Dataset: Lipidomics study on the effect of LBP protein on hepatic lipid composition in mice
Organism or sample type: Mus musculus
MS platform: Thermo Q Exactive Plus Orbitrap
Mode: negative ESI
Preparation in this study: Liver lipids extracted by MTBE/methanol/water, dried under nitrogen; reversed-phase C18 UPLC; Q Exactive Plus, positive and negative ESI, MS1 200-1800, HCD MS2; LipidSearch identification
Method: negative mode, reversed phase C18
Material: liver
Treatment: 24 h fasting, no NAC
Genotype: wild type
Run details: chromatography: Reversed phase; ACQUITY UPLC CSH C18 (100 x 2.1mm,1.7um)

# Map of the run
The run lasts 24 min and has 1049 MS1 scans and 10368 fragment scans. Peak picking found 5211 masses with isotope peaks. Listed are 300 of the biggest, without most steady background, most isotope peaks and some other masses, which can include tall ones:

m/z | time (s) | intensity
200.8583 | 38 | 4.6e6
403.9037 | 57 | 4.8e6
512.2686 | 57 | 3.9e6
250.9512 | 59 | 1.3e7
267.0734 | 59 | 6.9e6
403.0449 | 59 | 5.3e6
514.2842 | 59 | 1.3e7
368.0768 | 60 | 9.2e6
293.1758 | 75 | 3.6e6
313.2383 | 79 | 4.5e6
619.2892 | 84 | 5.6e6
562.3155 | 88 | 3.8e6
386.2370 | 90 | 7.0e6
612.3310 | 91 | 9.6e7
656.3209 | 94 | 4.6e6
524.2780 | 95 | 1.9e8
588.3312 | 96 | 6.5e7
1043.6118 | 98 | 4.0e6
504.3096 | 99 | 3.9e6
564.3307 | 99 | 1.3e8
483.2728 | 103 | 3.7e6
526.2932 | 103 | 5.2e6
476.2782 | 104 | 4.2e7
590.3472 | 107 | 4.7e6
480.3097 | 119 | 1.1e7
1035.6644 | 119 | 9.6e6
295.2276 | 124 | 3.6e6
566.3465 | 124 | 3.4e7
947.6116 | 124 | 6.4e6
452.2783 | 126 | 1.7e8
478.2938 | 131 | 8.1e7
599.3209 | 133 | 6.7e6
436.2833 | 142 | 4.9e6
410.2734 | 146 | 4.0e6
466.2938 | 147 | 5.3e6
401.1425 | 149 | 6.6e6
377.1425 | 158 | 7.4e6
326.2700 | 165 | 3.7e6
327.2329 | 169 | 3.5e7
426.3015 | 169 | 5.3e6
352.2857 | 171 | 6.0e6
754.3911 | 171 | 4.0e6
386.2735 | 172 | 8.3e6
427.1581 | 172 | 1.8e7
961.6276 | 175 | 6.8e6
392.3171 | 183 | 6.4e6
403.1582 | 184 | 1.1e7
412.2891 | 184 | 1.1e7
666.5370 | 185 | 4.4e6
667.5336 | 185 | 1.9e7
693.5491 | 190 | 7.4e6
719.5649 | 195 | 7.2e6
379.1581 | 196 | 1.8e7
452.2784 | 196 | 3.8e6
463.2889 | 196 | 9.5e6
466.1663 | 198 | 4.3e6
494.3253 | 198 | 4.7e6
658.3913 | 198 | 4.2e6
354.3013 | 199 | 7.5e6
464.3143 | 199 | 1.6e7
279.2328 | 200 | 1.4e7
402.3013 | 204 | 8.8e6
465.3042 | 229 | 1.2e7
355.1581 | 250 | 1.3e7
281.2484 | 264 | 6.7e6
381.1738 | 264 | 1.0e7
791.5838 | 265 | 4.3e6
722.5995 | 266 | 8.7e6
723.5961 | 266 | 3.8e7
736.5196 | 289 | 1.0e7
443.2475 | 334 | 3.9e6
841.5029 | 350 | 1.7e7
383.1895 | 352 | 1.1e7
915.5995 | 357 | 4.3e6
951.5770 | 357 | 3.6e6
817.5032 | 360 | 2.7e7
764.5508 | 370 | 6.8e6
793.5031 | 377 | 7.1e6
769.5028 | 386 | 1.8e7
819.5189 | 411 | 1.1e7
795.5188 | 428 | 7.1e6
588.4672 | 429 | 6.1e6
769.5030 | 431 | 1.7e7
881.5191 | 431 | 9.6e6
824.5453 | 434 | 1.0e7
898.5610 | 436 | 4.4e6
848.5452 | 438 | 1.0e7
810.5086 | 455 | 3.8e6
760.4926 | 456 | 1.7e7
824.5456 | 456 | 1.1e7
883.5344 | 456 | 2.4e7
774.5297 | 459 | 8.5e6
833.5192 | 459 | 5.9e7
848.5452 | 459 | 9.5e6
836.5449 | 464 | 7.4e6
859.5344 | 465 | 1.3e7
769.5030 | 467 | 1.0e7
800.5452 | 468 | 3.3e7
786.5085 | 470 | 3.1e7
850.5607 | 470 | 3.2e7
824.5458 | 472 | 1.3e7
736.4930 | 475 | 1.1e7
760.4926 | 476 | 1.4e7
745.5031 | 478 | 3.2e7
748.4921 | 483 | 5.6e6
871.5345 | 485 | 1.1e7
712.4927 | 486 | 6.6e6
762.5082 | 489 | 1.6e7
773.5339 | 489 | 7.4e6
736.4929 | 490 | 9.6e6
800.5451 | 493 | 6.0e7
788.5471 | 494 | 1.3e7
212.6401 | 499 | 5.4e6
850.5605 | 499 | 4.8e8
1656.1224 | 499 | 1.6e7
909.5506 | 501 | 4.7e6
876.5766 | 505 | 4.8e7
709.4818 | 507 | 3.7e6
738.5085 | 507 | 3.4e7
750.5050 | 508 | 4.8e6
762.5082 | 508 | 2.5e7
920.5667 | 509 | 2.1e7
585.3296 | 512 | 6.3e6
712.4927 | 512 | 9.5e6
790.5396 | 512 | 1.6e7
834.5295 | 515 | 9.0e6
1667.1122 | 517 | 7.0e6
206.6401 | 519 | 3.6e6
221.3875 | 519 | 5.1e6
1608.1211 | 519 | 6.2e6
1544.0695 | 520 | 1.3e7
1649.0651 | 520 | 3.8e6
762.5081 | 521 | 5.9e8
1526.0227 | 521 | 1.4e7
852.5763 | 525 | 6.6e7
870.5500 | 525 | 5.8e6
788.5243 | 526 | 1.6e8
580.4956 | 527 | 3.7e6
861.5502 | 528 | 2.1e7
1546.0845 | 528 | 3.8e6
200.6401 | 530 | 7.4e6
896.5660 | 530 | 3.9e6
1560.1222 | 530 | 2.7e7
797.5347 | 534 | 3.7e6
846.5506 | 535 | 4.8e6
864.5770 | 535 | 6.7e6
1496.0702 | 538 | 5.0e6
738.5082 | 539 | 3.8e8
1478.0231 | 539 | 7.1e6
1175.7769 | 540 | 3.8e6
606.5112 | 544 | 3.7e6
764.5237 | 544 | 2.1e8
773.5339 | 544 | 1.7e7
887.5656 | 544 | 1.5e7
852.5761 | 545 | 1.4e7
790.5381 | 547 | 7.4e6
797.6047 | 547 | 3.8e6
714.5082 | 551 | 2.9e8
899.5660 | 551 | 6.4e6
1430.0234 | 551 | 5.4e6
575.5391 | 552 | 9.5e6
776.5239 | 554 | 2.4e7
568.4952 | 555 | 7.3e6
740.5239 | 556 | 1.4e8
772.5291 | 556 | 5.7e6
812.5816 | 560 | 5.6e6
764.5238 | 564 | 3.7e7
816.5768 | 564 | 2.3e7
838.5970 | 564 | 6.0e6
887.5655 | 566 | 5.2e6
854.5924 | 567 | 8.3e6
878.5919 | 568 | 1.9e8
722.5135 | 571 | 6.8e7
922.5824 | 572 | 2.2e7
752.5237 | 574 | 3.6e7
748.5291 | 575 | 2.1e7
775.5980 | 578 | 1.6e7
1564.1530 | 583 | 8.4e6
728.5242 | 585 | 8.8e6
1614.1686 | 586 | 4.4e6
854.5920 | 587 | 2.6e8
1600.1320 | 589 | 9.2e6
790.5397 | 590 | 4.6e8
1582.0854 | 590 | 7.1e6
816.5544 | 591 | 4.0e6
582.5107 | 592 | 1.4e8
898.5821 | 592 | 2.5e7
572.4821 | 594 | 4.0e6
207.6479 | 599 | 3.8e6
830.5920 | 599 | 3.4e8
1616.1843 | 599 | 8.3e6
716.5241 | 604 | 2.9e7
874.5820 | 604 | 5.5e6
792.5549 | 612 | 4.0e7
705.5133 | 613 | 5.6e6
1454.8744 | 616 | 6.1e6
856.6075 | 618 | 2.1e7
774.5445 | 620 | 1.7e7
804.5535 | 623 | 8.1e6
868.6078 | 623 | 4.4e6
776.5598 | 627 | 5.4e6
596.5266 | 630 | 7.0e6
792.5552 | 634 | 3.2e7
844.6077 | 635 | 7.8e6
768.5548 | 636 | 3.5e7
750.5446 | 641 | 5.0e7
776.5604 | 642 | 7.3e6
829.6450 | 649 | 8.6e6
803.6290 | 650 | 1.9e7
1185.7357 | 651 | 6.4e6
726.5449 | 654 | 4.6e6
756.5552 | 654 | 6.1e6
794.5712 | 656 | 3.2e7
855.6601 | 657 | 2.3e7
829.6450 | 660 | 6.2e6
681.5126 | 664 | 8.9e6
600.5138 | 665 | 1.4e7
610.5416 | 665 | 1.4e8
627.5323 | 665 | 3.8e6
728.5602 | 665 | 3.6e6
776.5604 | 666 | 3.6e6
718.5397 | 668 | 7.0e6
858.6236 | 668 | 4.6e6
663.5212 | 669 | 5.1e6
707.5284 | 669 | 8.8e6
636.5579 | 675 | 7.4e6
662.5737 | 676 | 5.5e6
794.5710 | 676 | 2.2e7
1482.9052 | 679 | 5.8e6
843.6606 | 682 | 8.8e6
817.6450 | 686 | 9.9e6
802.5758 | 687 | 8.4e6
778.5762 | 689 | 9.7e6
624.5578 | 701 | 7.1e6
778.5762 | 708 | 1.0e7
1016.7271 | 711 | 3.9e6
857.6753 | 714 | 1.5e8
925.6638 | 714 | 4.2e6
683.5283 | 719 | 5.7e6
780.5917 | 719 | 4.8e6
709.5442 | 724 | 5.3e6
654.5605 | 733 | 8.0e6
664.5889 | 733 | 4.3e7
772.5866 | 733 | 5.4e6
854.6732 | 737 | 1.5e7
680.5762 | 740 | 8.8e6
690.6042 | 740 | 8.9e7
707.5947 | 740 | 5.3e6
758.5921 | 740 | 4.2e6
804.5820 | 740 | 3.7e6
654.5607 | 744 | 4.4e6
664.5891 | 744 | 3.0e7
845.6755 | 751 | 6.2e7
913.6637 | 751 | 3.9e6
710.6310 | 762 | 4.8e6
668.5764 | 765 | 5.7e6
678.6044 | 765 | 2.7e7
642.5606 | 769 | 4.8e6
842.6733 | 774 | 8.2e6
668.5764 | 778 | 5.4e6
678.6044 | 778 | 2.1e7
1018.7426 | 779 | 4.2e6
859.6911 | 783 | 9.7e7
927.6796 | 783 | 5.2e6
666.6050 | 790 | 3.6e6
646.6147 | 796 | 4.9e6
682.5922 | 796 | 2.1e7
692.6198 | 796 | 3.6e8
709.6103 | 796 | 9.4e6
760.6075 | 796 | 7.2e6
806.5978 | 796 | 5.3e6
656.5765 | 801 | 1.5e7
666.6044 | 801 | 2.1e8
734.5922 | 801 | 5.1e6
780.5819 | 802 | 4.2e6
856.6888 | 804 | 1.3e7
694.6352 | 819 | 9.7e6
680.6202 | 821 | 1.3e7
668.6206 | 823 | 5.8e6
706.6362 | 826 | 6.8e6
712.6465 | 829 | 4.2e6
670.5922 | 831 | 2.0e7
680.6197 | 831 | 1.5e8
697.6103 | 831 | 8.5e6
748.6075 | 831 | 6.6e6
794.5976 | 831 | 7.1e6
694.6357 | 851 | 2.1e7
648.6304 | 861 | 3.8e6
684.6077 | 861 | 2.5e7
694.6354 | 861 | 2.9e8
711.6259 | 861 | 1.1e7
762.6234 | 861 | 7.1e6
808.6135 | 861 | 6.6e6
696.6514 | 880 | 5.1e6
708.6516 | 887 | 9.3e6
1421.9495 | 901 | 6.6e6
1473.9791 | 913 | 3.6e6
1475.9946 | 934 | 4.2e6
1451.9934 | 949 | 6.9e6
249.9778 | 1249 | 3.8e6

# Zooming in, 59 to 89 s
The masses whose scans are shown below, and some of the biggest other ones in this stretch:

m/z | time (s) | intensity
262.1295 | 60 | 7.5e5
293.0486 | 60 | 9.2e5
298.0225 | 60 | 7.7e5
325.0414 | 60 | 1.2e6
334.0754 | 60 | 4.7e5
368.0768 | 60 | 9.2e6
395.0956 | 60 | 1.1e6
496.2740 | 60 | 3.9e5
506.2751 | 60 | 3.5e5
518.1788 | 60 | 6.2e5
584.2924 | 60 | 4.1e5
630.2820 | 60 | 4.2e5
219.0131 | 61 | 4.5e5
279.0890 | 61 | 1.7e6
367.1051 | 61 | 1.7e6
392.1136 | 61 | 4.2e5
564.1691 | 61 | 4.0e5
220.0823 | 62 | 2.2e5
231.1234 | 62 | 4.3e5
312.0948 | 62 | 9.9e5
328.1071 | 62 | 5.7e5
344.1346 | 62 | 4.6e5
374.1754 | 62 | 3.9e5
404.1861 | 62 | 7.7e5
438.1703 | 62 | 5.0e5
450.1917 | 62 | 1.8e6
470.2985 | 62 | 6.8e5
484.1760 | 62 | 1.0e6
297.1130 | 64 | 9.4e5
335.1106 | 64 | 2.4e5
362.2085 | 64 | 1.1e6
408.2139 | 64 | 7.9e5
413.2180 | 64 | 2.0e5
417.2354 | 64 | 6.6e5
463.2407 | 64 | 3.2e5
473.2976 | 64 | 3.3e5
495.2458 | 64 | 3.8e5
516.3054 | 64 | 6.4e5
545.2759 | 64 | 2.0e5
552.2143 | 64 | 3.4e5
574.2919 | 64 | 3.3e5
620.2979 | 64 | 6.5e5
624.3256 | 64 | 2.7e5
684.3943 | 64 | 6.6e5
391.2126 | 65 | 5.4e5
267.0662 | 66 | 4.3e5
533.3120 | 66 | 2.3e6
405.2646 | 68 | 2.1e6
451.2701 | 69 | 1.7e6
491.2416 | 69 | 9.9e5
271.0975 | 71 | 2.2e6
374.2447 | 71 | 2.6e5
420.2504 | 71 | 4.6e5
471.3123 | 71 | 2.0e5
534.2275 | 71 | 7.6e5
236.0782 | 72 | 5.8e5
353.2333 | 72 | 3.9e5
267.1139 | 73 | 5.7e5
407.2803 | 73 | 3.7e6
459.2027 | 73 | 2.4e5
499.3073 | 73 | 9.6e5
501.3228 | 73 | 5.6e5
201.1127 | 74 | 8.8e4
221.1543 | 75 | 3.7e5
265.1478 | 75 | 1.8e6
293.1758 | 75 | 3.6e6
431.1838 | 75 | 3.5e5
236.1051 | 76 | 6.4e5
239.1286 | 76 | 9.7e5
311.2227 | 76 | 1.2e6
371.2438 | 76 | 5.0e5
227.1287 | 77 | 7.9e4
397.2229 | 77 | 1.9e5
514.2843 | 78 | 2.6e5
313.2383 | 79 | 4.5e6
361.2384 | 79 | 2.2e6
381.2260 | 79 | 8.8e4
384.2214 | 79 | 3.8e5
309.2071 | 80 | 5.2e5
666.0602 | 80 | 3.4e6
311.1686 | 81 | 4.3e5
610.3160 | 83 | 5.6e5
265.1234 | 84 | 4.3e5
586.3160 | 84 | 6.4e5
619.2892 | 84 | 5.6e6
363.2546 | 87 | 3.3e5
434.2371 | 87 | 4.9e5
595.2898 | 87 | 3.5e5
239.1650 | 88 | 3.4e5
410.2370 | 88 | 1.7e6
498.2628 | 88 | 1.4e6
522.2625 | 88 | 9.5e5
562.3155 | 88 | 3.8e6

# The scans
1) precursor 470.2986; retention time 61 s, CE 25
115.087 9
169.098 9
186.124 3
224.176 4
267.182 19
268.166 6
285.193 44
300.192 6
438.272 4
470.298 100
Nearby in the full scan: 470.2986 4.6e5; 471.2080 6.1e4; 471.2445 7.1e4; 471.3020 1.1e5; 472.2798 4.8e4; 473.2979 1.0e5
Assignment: Ion C22H40N5O6-, likely [M-H]- of C22H41N5O6; structure open.
Annotated peaks: 115.087 C5H11N2O-; 169.098 C8H13N2O2-; 186.124 C8H16N3O2-; 224.176 C12H22N3O-; 267.182 C13H23N4O2-; 268.166 C13H22N3O3-; 285.193 C13H25N4O3-; 300.192 C14H26N3O4-; 438.272 C21H36N5O5-; 470.298 C22H40N5O6- precursor

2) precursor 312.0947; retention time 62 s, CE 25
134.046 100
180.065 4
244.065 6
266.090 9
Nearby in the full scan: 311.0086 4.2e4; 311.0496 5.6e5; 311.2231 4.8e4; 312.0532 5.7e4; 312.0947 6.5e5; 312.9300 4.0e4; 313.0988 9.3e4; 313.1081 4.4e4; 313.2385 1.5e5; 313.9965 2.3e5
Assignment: The ion is C11H14N5O6-. Class: Purine nucleosides.
Annotated peaks: 266.090 C10H12N5O4-

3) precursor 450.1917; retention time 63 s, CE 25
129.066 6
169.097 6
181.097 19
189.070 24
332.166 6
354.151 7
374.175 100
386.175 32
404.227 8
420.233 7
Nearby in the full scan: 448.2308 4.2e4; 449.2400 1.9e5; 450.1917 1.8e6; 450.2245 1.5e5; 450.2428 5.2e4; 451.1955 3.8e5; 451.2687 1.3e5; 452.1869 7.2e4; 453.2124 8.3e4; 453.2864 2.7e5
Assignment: Tentative composition C18H32N3O8S-.
Annotated peaks: 129.066 C5H9N2O2-; 181.097 C9H13N2O2-; 189.070 C7H13N2O2S-; 374.175 C16H28N3O5S-; 386.175 C17H28N3O5S-

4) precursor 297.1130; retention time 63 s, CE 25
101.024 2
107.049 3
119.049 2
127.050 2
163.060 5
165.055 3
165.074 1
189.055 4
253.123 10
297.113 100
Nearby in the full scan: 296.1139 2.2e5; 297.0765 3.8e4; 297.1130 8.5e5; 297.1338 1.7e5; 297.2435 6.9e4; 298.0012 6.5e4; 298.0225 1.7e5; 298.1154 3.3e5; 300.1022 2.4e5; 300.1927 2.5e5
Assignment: Best structure, with high confidence: Enterolactone, O=C1OCC(Cc2cccc(O)c2)C1Cc1cccc(O)c1 (C18H18O4, [M-H]-).
Chance of each structure for C18H18O4 [M-H]-: Enterolactone, O=C1OCC(Cc2cccc(O)c2)C1Cc1cccc(O)c1: 0.92; other: 0.08
Annotated peaks: 101.024 C4H5O3-; 107.049 C7H7O- (piece *Cc1cccc(O)c1); 165.055 C9H9O3-; 189.055 C11H9O3-; 253.123 C17H17O2-; 297.113 C18H17O4- precursor

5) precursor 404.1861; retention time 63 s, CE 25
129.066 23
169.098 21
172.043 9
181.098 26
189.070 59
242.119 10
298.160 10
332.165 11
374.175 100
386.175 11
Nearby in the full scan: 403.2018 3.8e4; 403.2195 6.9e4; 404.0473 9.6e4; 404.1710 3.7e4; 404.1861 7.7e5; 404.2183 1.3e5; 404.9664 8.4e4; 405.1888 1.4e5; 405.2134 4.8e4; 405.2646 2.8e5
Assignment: Ion C17H30N3O6S-, likely [M-H]- of C17H31N3O6S; structure open. This ion alone may not settle the call.
Annotated peaks: 129.066 C5H9N2O2-; 169.098 C8H13N2O2-; 172.043 C7H10NO2S-; 181.098 C9H13N2O2-; 189.070 C7H13N2O2S-; 298.160 C14H24N3O2S-; 332.165 C14H26N3O4S-; 374.175 C16H28N3O5S-; 386.175 C17H28N3O5S-

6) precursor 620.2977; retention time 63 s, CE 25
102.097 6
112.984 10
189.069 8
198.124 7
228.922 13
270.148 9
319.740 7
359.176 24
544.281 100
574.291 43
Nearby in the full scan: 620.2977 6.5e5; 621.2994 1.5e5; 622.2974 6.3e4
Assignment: Tentative composition C26H46N5O10S-.
Annotated peaks: 189.069 C7H13N2O2S-; 198.124 C9H16N3O2-; 359.176 C15H27N4O4S-; 544.281 C24H42N5O7S-; 574.291 C25H44N5O8S-

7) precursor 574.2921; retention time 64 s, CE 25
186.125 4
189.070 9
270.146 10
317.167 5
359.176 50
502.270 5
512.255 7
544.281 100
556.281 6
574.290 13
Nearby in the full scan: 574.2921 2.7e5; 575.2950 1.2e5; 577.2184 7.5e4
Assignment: Comes out with scan 6, which has this ion among its fragments, so it may be a piece broken off in the ion source. Going by this scan only: Tentative composition C25H44N5O8S-. This ion alone may not settle the call.
Annotated peaks: 186.125 C8H16N3O2-; 189.070 C7H13N2O2S-; 270.146 C12H20N3O4-; 359.176 C15H27N4O4S-; 502.270 C22H40N5O6S-; 512.255 C23H38N5O6S-; 544.281 C24H42N5O7S-; 556.281 C25H42N5O7S-; 574.290 C25H44N5O8S- precursor

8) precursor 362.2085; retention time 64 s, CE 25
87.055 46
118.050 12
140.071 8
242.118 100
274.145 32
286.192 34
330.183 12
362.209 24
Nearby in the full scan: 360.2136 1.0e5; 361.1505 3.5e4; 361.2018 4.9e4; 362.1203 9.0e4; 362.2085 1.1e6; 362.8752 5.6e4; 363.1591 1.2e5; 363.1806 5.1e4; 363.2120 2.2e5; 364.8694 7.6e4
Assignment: The ion is C19H28N3O4-.
Annotated peaks: 118.050 C4H8NO3-; 140.071 C7H10NO2-; 242.118 C15H16NO2-; 274.145 C16H20NO3-; 286.192 C17H24N3O-; 330.183 C18H24N3O3-; 362.209 C19H28N3O4- precursor

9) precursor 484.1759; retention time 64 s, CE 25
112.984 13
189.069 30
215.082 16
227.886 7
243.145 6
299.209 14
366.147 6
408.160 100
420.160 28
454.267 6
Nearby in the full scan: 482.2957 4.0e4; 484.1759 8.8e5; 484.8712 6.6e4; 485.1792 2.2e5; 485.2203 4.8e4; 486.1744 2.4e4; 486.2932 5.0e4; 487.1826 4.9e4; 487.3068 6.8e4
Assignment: The ion is C21H30N3O8S-. Class: Polypeptides.
Annotated peaks: 215.082 C12H11N2O2-; 408.160 C19H26N3O5S-; 420.160 C20H26N3O5S-

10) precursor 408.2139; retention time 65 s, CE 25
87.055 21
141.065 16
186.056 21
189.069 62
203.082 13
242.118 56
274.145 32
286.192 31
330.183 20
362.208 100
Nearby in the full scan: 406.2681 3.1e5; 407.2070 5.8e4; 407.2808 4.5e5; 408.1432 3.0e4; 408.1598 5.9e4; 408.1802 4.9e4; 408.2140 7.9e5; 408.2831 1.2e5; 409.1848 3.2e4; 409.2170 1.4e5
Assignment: The ion is C20H30N3O6-. Class: Polypeptides. This ion alone may not settle the call.
Annotated peaks: 186.056 C11H8NO2-; 203.082 C11H11N2O2-; 242.118 C15H16NO2-; 274.145 C16H20NO3-; 286.192 C17H24N3O-; 362.208 C19H28N3O4-

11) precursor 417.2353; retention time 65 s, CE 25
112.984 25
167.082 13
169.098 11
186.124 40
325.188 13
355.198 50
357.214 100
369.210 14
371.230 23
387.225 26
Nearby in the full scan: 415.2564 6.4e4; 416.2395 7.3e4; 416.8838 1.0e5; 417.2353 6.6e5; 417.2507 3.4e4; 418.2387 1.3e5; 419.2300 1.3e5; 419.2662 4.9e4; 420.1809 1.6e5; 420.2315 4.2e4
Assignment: Tentative composition C18H33N4O7-.
Annotated peaks: 167.082 C8H11N2O2-; 169.098 C8H13N2O2-; 186.124 C8H16N3O2-; 325.188 C15H25N4O4-; 355.198 C16H27N4O5-; 357.214 C16H29N4O5-; 371.230 C17H31N4O5-; 387.225 C17H31N4O6-

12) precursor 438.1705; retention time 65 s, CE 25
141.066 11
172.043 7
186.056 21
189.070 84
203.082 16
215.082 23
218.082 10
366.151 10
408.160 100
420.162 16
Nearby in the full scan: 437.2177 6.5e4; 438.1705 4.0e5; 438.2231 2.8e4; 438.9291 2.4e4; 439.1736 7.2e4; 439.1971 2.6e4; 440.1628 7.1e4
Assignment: Ion C20H28N3O6S-, likely [M-H]- of C20H29N3O6S; structure open. This ion alone may not settle the call.
Annotated peaks: 172.043 C7H10NO2S-; 189.070 C7H13N2O2S-; 203.082 C11H11N2O2-; 215.082 C12H11N2O2-; 218.082 C12H12NO3-; 408.160 C19H26N3O5S-

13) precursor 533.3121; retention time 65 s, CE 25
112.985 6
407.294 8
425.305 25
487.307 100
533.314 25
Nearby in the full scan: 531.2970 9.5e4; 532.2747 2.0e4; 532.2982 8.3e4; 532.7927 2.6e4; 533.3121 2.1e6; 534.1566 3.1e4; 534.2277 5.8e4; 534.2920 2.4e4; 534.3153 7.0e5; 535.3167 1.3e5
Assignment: The ion is C30H45O8-.
Annotated peaks: 425.305 C28H41O3-; 487.307 C29H43O6-; 533.314 C30H45O8- precursor

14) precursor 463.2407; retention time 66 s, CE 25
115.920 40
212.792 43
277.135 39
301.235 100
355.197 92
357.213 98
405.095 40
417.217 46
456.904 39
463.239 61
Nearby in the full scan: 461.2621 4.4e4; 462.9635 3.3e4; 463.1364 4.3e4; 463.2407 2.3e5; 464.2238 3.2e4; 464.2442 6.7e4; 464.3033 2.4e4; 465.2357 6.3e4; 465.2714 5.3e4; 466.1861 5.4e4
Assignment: Tentative composition C19H35N4O9-. This ion alone may not settle the call.

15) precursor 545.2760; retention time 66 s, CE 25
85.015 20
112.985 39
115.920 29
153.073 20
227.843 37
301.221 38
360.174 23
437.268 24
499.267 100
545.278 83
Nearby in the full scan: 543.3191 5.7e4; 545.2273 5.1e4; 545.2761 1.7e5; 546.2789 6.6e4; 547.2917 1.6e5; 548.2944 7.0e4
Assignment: The ion is C30H41O9-. A better scan would help confirm this.

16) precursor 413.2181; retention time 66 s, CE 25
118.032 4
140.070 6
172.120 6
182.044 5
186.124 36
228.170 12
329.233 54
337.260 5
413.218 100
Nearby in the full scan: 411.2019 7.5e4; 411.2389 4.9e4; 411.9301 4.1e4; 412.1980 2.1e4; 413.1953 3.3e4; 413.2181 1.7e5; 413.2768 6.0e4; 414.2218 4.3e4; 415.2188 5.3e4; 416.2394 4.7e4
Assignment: Tentative composition C21H33O8-. A better scan would help confirm this.

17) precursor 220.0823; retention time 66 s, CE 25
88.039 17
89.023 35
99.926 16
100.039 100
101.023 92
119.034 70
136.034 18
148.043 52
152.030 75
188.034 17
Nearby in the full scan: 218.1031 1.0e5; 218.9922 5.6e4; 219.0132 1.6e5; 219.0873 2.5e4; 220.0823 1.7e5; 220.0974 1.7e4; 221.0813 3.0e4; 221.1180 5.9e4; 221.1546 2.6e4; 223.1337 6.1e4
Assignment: Ion C8H14NO6-, likely [M-H]- of C8H15NO6; structure open.
Chance of each structure for C8H15NO6 [M-H]-: N-acetylglucosamine, CC(=O)NC1C(O)OC(CO)C(O)C1O: 0.20; N-Acetyl-D-Mannosamine, CC(=O)NC(C=O)C(O)C(O)C(O)CO: 0.13; other: 0.67
Annotated peaks: 88.039 C3H6NO2-; 100.039 C4H6NO2-; 101.023 C4H5O3-; 119.034 C4H7O4-

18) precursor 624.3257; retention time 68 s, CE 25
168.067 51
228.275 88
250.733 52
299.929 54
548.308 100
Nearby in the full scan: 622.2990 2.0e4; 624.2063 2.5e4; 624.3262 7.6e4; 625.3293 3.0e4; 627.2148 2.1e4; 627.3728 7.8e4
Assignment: Tentative composition C29H46N5O10-. This ion alone may not settle the call. Much of the strong signal is not assigned to this ion.

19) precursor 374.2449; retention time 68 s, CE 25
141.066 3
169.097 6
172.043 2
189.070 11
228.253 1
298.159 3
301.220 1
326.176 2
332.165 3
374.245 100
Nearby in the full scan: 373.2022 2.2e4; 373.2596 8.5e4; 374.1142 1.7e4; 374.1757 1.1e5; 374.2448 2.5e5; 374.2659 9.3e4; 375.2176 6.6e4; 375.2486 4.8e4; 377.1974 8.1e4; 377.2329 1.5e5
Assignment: Tentative composition C21H32N3O3-. This ion alone may not settle the call.
Annotated peaks: 169.097 C8H13N2O2-; 189.070 C15H9-; 374.245 C21H32N3O3- precursor

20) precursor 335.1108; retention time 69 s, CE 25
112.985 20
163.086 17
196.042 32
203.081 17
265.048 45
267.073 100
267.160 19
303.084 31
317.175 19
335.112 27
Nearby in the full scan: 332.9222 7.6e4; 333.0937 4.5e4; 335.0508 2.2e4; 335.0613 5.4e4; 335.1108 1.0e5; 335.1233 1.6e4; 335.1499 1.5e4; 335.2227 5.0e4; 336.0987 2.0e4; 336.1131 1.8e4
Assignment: Precursor loses CH4O to 303.084. The spectrum may be mixed.

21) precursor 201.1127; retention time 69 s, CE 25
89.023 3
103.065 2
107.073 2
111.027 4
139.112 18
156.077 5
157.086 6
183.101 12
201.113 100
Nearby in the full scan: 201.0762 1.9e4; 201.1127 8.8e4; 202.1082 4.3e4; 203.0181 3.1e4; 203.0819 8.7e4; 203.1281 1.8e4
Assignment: The ion is C10H17O4-.

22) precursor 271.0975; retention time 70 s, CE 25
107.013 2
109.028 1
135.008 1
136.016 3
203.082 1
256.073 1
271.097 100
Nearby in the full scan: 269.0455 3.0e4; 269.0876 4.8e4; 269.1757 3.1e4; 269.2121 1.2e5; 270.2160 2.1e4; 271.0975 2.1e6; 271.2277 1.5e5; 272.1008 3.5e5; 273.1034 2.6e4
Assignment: [M-H]- of C16H16O4; best candidate, uncertain: Angolensin (r), COc1ccc(C(C)C(=O)c2ccc(O)cc2O)cc1.
Chance of each structure for C16H16O4 [M-H]-: Angolensin (r), COc1ccc(C(C)C(=O)c2ccc(O)cc2O)cc1: 0.60; other: 0.40
Annotated peaks: 136.016 C7H4O3-•; 271.097 C16H15O4- precursor

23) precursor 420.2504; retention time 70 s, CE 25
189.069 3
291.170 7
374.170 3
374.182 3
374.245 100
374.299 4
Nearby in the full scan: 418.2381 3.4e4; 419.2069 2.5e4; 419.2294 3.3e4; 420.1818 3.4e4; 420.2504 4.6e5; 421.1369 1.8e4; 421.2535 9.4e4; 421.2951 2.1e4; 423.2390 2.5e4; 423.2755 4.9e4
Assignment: Tentative composition C22H34N3O5-.
Annotated peaks: 374.245 C21H32N3O3-

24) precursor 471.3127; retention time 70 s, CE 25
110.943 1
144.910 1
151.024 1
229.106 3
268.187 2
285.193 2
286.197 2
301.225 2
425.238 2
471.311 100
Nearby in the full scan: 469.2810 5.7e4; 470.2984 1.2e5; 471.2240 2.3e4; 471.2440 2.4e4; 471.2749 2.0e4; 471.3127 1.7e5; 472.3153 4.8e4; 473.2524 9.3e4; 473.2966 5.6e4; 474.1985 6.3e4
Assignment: Tentative composition C29H43O5-. A better scan would help confirm this.

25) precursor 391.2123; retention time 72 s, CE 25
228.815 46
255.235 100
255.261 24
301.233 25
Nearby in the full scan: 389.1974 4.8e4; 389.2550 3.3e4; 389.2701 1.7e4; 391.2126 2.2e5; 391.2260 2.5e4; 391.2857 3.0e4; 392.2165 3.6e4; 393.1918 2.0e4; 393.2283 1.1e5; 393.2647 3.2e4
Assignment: Tentative composition C22H31O6-. A better scan would help confirm this.

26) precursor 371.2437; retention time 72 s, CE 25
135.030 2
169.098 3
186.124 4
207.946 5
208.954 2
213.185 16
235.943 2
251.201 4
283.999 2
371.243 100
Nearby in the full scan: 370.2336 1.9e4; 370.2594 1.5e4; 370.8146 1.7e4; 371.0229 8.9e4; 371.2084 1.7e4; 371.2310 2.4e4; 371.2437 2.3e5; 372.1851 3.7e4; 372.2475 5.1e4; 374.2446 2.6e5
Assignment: Tentative composition C20H35O6-. A better scan would help confirm this.
Annotated peaks: 135.030 C4H7O5-; 213.185 C13H25O2-; 251.201 C16H27O2-; 371.243 C20H35O6- precursor

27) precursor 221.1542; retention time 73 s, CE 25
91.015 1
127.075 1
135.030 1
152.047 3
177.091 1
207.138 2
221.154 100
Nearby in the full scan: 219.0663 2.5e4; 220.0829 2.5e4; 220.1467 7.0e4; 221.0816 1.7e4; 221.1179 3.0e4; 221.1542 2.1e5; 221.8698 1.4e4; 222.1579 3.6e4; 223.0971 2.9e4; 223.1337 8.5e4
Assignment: The ion is C14H21O2-. May be an in-source fragment.

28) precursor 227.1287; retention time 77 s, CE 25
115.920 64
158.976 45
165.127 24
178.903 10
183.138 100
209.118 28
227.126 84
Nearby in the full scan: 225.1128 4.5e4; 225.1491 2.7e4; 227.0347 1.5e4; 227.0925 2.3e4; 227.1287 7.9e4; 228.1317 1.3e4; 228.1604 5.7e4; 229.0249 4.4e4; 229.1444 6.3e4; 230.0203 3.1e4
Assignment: Precursor loses H2O to 209.118, CO2 to 183.138.

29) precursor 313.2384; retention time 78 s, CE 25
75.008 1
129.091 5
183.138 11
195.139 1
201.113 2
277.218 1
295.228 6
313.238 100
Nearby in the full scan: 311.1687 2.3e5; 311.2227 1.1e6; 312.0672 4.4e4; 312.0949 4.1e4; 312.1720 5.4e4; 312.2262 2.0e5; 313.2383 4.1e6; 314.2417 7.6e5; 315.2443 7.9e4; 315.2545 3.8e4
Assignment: FA 18:1;O2, C18H34O4, [M-H]- (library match).
Annotated peaks: 129.091 C7H13O2-; 183.138 C11H19O2-; 195.139 C12H19O2-; 201.113 C10H17O4-; 277.218 C18H29O2-; 295.228 C18H31O3-; 313.238 C18H33O4- precursor

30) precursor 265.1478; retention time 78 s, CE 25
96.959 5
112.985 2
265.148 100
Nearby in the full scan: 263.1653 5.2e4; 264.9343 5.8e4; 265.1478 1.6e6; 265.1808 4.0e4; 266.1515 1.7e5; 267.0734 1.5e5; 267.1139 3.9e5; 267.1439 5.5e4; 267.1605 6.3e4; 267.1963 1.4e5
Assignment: Tentative composition C12H25O4S-. A better scan would help confirm this.

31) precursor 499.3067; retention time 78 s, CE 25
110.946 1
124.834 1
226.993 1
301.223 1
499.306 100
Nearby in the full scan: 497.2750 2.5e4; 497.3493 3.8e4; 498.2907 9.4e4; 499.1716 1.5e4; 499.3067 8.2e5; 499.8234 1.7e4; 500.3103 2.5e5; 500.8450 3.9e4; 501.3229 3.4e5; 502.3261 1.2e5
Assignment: Tentative composition C30H43O6-. This ion alone may not settle the call.

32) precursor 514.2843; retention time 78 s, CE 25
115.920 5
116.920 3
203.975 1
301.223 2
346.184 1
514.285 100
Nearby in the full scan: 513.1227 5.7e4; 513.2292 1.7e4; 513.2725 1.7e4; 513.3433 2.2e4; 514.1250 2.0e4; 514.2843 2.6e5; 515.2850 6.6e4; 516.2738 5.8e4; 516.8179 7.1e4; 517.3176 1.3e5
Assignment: Tentative composition C26H44NO7S-. A better scan would help confirm this.

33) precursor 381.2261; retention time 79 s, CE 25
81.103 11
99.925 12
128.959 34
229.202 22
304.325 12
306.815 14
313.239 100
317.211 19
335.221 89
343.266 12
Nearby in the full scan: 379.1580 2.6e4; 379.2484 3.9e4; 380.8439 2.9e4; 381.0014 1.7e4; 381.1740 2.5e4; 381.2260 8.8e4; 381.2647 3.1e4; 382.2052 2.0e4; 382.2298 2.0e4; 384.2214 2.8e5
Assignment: Appears at about the same time as scan 29, and together they fit one molecule, C18H34O4, as [M-H]- there and [M-H+HCOONa]- here. That would make the ion C19H34NaO6-.
Annotated peaks: 313.239 C18H33O4-; 335.221 C18H32NaO4-

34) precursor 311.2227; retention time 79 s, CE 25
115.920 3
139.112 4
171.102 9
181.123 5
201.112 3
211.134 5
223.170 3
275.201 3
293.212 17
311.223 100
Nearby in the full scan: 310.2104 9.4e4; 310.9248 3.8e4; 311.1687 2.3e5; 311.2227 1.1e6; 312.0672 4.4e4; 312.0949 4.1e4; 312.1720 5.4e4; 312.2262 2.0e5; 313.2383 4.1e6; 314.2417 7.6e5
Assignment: Ion C18H31O4-, likely [M-H]- of C18H32O4; structure open.
Chance of each structure for C18H32O4 [M-H]-: CCCCCC1OC1CC1OC1CCCCCCCC(=O)O: 0.18; other: 0.82
Annotated peaks: 139.112 C9H15O-; 171.102 C9H15O3-; 181.123 C11H17O2-; 201.112 C10H17O4-; 211.134 C12H19O3-; 223.170 C14H23O2-; 275.201 C18H27O2-; 293.212 C18H29O3-; 311.223 C18H31O4- precursor

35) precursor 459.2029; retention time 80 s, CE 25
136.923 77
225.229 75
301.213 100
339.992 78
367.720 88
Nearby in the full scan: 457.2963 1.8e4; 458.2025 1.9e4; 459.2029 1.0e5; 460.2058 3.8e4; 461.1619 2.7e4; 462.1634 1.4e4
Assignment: Tentative composition C25H31O8-. Much of the strong signal is not assigned to this ion.

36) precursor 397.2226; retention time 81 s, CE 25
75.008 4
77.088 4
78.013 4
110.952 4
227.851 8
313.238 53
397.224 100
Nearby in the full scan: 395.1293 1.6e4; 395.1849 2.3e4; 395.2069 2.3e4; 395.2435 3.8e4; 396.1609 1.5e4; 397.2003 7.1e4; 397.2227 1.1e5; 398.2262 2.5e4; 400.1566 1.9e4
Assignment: Candidate ion formulas, none certain: C21H33O7- 0.22.

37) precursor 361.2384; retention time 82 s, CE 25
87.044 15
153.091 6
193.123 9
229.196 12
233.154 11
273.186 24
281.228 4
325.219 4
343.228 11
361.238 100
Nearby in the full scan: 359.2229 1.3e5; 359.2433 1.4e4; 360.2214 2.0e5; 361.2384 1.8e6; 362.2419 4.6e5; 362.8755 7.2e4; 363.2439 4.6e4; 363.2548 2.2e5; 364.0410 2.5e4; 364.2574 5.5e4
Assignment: Ion C22H33O4-, likely [M-H]- of C22H34O4; structure open.
Annotated peaks: 153.091 C9H13O2-; 193.123 C12H17O2-; 229.196 C17H25-; 233.154 C15H21O2-; 273.186 C18H25O2-; 281.228 C21H29-; 343.228 C22H31O3-; 361.238 C22H33O4- precursor

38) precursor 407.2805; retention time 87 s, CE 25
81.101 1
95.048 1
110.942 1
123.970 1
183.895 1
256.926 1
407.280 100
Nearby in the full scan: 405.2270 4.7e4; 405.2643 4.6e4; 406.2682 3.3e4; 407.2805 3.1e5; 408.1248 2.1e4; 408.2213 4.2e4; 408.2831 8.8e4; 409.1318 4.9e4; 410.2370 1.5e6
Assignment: Tentative composition C24H39O5-. This ion alone may not settle the call.

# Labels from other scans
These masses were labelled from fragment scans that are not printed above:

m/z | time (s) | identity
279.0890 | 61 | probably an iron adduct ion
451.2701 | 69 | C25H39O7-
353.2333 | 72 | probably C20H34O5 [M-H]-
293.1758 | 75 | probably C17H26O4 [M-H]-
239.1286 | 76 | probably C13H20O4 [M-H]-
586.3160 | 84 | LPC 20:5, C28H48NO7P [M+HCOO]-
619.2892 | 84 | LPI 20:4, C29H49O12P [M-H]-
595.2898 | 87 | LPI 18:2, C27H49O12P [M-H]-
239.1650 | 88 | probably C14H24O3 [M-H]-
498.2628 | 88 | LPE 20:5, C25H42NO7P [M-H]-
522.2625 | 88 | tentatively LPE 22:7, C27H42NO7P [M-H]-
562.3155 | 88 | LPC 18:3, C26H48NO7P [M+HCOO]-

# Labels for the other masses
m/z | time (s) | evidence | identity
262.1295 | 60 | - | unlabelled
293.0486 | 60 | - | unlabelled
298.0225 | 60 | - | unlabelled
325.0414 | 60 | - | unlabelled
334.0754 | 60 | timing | probably [M+CF3COO]- of the molecule that gives 220.0823 (C8H15NO6)
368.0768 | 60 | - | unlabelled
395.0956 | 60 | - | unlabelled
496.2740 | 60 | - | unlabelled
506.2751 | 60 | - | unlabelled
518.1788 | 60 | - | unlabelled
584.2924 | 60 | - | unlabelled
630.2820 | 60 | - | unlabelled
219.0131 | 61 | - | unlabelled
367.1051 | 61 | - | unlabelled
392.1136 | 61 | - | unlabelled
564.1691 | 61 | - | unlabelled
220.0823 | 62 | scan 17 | probably C8H15NO6 [M-H]-
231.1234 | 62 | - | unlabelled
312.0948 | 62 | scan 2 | C11H14N5O6-
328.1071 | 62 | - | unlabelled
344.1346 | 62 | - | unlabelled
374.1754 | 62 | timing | probably an in-source fragment of the molecule that gives 404.1861 (C17H31N3O6S)
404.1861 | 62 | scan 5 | probably C17H31N3O6S [M-H]-
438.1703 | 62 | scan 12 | probably C20H29N3O6S [M-H]-
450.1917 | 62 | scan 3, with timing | probably [M+HCOO]- of the molecule that gives 404.1861 (C17H31N3O6S)
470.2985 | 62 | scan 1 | probably C22H41N5O6 [M-H]-
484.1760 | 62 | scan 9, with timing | probably [M+HCOO]- of the molecule that gives 438.1703 (C20H29N3O6S)
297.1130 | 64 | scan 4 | Enterolactone, C18H18O4 [M-H]-
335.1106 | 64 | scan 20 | unlabelled
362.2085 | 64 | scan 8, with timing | C19H28N3O4-, probably an in-source fragment of the molecule that gives 408.2139 (C20H30N3O6-)
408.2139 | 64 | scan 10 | probably C20H30N3O6-
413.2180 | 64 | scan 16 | tentatively C21H33O8-
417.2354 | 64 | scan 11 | tentatively C18H33N4O7-
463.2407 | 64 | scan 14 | tentatively C19H35N4O9-
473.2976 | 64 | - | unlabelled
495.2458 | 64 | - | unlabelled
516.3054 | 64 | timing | probably [M+HCOO]- of the molecule that gives 470.2985 (C22H41N5O6)
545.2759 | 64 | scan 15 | probably C30H41O9-
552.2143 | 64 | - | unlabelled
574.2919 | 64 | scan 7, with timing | C25H44N5O8S-, probably an in-source fragment of the molecule that gives 620.2979 (tentatively C26H46N5O10S-)
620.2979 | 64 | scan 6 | tentatively C26H46N5O10S-
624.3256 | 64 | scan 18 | tentatively C29H46N5O10- (the spectrum may be mixed)
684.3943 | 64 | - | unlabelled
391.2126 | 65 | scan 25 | tentatively C22H31O6-
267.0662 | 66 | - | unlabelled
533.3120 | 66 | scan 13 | C30H45O8-
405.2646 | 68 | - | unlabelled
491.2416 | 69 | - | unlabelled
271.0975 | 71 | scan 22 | tentatively Angolensin (r), C16H16O4 [M-H]-
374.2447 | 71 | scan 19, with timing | C21H32N3O3-, probably an in-source fragment of the molecule that gives 420.2504 (tentatively C22H34N3O5-)
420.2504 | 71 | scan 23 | tentatively C22H34N3O5-
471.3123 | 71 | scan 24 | tentatively C29H43O5-
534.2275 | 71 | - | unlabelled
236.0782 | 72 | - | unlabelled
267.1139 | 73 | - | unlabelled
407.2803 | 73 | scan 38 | tentatively C24H39O5-
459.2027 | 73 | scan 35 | tentatively C25H31O8- (the spectrum may be mixed)
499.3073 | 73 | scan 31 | tentatively C30H43O6-
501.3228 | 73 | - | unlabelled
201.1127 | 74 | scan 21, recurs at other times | probably C10H17O4- (perhaps background, or a peak's tail)
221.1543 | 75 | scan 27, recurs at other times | probably C14H21O2- (perhaps background, or a peak's tail)
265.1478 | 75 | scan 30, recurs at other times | tentatively C12H25O4S- (perhaps background, or a peak's tail)
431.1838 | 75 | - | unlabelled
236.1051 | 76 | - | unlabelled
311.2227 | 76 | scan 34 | probably C18H32O4 [M-H]-
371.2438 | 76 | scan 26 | tentatively C20H35O6-
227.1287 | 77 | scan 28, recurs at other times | unlabelled (perhaps background, or a peak's tail)
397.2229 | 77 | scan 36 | unlabelled
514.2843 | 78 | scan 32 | tentatively C26H44NO7S-
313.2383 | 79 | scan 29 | putatively FA 18:1;O2, C18H34O4 [M-H]-
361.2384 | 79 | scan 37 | probably C22H34O4 [M-H]-
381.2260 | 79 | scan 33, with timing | probably [M-H+HCOONa]- of the molecule that gives 313.2383 (putatively FA 18:1;O2)
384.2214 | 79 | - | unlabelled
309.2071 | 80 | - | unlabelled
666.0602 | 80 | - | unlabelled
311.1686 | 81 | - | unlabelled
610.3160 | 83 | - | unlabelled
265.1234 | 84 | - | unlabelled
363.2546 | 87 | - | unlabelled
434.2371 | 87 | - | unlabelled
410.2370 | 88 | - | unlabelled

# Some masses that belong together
- At 62 s, 3 masses probably come from one molecule, C17H31N3O6S: 404.1861 [M-H]-, 450.1917 [M+HCOO]- and 374.1754 fragment.
- At 62 s, 2 masses probably come from one molecule, C22H41N5O6: 470.2985 [M-H]- and 516.3054 [M+HCOO]-.
- At 62 s, 2 masses probably come from one molecule, C20H29N3O6S: 438.1703 [M-H]- and 484.1760 [M+HCOO]-.
- At 62 s, 2 masses probably come from one molecule, C8H15NO6: 220.0823 [M-H]- and 334.0754 [M+CF3COO]-.
- At 79 s, 2 masses probably come from one molecule, putatively FA 18:1;O2 (C18H34O4): 313.2383 [M-H]- and 381.2260 [M-H+HCOONa]-.